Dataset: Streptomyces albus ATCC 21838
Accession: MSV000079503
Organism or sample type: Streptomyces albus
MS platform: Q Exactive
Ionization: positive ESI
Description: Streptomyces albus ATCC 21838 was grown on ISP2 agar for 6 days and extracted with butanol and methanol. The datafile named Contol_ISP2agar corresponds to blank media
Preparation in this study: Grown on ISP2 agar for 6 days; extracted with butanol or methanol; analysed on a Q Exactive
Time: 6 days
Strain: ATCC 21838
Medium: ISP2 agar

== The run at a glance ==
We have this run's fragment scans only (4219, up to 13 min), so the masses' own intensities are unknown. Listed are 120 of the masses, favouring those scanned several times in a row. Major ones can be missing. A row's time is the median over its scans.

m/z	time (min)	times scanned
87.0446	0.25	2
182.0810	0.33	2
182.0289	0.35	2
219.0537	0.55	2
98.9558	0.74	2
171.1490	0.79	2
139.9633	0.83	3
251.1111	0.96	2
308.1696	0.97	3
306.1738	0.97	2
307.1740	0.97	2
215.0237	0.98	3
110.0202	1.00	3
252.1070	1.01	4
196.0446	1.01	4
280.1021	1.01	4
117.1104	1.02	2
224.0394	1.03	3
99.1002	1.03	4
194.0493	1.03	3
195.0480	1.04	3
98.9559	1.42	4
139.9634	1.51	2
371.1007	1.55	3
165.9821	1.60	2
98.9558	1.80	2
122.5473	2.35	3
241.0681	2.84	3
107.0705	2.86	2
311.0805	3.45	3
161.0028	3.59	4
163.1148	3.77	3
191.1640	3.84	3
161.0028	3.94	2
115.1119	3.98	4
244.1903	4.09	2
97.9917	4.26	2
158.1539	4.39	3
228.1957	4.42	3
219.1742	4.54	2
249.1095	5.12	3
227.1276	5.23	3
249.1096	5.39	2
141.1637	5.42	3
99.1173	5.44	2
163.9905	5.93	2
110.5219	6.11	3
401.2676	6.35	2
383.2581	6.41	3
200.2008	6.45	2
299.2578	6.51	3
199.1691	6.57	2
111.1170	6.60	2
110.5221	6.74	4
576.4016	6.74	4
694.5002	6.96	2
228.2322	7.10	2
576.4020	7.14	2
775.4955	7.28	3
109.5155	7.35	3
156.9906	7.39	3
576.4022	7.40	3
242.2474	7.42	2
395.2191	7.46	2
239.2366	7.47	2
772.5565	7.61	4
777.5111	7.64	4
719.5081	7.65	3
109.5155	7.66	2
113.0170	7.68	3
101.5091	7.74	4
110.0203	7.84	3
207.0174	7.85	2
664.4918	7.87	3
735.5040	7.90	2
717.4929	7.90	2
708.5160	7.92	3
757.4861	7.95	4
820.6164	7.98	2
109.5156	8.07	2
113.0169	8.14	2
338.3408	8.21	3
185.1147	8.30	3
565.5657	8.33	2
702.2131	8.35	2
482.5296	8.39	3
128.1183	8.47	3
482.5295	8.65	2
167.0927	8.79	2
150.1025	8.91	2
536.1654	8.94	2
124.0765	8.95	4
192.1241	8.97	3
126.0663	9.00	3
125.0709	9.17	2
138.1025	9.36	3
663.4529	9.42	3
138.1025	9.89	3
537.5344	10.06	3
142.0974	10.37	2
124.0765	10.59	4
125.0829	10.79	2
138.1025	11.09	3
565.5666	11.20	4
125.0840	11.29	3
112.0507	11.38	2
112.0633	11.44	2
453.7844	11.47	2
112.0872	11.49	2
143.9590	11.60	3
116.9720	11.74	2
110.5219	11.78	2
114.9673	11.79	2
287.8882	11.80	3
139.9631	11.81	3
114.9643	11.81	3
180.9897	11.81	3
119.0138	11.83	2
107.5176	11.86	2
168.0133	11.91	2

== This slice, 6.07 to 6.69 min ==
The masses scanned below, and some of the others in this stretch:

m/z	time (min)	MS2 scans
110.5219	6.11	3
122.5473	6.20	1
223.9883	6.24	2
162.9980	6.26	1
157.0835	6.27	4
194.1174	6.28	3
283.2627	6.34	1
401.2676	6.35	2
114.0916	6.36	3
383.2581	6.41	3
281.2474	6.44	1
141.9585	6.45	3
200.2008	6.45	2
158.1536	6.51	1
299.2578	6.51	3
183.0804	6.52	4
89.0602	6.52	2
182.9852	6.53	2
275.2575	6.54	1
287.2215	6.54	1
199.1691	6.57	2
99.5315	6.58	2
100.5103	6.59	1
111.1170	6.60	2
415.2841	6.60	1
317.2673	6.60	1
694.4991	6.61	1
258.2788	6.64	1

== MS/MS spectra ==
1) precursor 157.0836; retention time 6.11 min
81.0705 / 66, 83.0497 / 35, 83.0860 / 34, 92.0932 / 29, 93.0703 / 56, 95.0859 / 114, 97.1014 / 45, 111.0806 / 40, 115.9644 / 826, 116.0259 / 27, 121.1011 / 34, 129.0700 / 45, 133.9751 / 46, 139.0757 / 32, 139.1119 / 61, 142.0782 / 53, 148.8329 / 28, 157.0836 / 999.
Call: No confident match or formula.

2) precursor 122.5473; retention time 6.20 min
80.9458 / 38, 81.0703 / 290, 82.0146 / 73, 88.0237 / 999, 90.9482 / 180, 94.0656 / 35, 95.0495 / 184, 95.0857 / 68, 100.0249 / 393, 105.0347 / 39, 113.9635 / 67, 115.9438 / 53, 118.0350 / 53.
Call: No confident match or formula.

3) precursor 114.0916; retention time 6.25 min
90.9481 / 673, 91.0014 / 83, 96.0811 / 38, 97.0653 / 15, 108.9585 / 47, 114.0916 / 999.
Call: Best ion formula, uncertain: C6H12NO+. This scan alone may not settle the call.

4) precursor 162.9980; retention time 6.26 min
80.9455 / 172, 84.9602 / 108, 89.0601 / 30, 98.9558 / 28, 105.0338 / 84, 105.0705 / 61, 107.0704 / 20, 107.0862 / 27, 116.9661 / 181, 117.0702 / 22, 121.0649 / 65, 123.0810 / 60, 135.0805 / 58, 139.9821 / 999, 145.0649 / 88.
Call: Reads as inorganic or metal-containing ion.

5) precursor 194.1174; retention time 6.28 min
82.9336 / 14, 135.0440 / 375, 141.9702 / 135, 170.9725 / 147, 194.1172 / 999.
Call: The ion is C11H16NO2+.

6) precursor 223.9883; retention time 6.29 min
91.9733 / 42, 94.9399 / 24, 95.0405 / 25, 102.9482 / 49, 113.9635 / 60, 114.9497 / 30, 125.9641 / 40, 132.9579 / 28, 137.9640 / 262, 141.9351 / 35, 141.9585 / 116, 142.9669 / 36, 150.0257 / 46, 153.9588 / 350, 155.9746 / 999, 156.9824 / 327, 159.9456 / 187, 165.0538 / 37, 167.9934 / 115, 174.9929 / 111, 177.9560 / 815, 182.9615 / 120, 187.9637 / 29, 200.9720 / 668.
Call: Reads as inorganic or metal-containing ion.

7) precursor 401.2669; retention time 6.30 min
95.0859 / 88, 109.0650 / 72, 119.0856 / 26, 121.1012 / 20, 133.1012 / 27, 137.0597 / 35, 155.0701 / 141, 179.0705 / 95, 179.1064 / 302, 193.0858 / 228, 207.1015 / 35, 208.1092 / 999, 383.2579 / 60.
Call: [M+H]+ of C25H36O4; best candidate, uncertain: Actinopyrone D, CC=C(C)C(O)C(C)C=C(C)C=CCC(C)C=Cc1oc(OC)c(C)c(=O)c1C. Likely class: Prenol lipids.
Chance of each structure for C25H36O4 [M+H]+: Actinopyrone D, CC=C(C)C(O)C(C)C=C(C)C=CCC(C)C=Cc1oc(OC)c(C)c(=O)c1C 54% | none of these 46%

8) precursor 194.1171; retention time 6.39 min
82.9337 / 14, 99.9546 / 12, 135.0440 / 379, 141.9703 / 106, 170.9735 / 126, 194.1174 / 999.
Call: The ion is C11H16NO2+.

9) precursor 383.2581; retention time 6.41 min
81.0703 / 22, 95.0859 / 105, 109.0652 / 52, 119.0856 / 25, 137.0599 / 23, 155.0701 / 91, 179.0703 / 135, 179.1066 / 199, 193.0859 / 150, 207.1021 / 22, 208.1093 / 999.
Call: Best ion formula, uncertain: C25H35O3+. Likely class: Prenol lipids.

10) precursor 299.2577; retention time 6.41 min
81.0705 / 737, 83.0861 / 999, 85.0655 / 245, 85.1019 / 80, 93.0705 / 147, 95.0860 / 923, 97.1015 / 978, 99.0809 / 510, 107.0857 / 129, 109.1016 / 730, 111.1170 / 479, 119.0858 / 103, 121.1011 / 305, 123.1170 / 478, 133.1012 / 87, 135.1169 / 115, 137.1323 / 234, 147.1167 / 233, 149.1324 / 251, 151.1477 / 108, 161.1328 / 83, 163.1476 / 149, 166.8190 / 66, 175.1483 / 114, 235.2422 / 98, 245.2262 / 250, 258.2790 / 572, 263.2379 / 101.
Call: Precursor loses 2 H2O to 263.2379, 3 H2O to 245.2262. Likely formula C18H34O3 ([M+H]+, ion C18H35O3+).
Chance of each structure for C18H34O3 [M+H]+: FA 18:1+1O, CCCCCCCCC1OC1CCCCCCCC(=O)O 30% | 10-Oxooctadecanoic acid, CCCCCCCCC(=O)CCCCCCCCC(=O)O 5% | 12-Oxooctadecanoic acid, CCCCCCC(=O)CCCCCCCCCCC(=O)O 4% | none of these 61%

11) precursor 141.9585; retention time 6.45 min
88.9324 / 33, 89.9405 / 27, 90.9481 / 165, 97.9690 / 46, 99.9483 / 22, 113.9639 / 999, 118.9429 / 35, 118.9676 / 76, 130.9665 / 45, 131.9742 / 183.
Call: Reads as inorganic or metal-containing ion.

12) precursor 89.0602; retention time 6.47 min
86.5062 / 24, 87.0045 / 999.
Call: Best ion formula, uncertain: C4H9O2+. May be an in-source fragment. Some main peaks are unassigned, so the spectrum may be mixed.

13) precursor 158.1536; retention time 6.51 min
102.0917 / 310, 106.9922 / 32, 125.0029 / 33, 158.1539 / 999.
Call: Precursor loses C4H8 to 102.0917. Likely formula C9H19NO ([M+H]+, ion C9H20NO+).

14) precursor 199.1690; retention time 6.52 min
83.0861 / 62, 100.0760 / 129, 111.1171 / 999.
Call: Likely formula C12H22O2 ([M+H]+, ion C12H23O2+).
Chance of each structure for C12H22O2 [M+H]+: 1-Octen-3-yl butyrate, C=CC(CCCCC)OC(=O)CCC 33% | none of these 67%

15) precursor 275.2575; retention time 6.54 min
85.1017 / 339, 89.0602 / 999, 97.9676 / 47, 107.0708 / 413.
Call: Likely 2-(2-dodecoxyethoxy)ethanol, CCCCCCCCCCCCOCCOCCO or a close isomer (C16H34O3, [M+H]+). Likely class: Organooxygen compounds.

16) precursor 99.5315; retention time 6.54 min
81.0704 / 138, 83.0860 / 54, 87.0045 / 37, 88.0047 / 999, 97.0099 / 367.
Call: Unknown.

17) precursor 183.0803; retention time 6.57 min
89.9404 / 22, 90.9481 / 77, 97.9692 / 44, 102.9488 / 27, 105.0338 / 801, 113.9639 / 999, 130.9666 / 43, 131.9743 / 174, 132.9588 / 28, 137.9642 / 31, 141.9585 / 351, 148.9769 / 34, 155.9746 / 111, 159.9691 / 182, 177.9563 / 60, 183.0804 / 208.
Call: Precursor loses C6H6 to 105.0338. Best ion formula, uncertain: C13H11O+. Some main peaks are unassigned, so the spectrum may be mixed.

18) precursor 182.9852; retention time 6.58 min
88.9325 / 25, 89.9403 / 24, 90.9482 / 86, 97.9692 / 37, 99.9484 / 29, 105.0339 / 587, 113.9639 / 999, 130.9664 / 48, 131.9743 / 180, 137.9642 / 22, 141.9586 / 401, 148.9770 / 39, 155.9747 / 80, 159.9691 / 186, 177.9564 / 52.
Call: Reads as inorganic or metal-containing ion.

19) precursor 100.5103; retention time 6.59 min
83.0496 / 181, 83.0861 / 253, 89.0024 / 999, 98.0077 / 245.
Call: Unassigned.

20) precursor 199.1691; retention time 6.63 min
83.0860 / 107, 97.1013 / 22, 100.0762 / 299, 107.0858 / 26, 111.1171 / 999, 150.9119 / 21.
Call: Likely formula C12H22O2 ([M+H]+, ion C12H23O2+).
Chance of each structure for C12H22O2 [M+H]+: 1-Octen-3-yl butyrate, C=CC(CCCCC)OC(=O)CCC 21% | oct-7-enyl butanoate, C=CCCCCCCOC(=O)CCC 9% | [(Z)-oct-5-enyl] 2-methylpropanoate, CCC=CCCCCOC(=O)C(C)C 4% | none of these 66%

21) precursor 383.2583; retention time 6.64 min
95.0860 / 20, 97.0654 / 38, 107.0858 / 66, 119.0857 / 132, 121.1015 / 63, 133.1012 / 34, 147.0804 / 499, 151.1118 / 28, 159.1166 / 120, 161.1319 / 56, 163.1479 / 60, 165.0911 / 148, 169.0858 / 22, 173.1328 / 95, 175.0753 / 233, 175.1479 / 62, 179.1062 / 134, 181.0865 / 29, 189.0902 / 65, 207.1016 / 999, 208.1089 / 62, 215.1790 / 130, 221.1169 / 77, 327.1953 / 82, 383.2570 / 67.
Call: The ion is C25H35O3+. Likely class: Prenol lipids.

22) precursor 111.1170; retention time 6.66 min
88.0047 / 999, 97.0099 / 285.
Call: Best ion formula, uncertain: C8H15+. Some main peaks are unassigned, so the spectrum may be mixed.

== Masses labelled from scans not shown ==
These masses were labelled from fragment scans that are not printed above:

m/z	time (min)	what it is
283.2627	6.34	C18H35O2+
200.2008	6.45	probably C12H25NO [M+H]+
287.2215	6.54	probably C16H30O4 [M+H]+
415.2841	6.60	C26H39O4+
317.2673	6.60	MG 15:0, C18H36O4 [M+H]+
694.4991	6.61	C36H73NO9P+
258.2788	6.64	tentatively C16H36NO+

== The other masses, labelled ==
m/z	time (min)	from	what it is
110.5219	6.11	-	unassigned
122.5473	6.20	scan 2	unassigned
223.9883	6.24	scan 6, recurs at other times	probably an inorganic or metal-containing ion (perhaps background, or a peak's tail)
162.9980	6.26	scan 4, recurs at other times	probably an inorganic or metal-containing ion (perhaps background, or a peak's tail)
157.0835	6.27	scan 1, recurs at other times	unassigned (perhaps background, or a peak's tail)
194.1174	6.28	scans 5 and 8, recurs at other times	C11H16NO2+ (perhaps background, or a peak's tail)
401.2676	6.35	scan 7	tentatively Actinopyrone D, C25H36O4 [M+H]+
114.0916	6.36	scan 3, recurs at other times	tentatively C6H12NO+ (perhaps background, or a peak's tail)
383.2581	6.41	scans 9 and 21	tentatively C25H35O3+
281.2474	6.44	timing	probably [M+H-H2O]+ of the molecule that gives 299.2578 (C18H34O3)
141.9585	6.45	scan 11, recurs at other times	probably an inorganic or metal-containing ion (perhaps background, or a peak's tail)
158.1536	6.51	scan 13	probably C9H19NO [M+H]+
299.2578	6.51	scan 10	probably C18H34O3 [M+H]+
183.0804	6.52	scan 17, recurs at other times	tentatively C13H11O+ (the spectrum may be mixed) (perhaps background, or a peak's tail)
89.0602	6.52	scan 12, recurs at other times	tentatively C4H9O2+ (the spectrum may be mixed) (perhaps background, or a peak's tail)
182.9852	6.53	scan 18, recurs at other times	probably an inorganic or metal-containing ion (perhaps background, or a peak's tail)
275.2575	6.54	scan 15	likely 2-(2-dodecoxyethoxy)ethanol or an isomer, C16H34O3 [M+H]+, usually a lab contaminant
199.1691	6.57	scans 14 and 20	probably C12H22O2 [M+H]+
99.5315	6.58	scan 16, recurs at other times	unassigned (perhaps background, or a peak's tail)
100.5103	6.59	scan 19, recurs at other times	unassigned (perhaps background, or a peak's tail)
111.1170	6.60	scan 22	tentatively C8H15+ (the spectrum may be mixed)

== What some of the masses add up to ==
- At 6.51 min, 2 masses probably come from one molecule, C18H34O3: 299.2578 [M+H]+ and 281.2474 [M+H-H2O]+.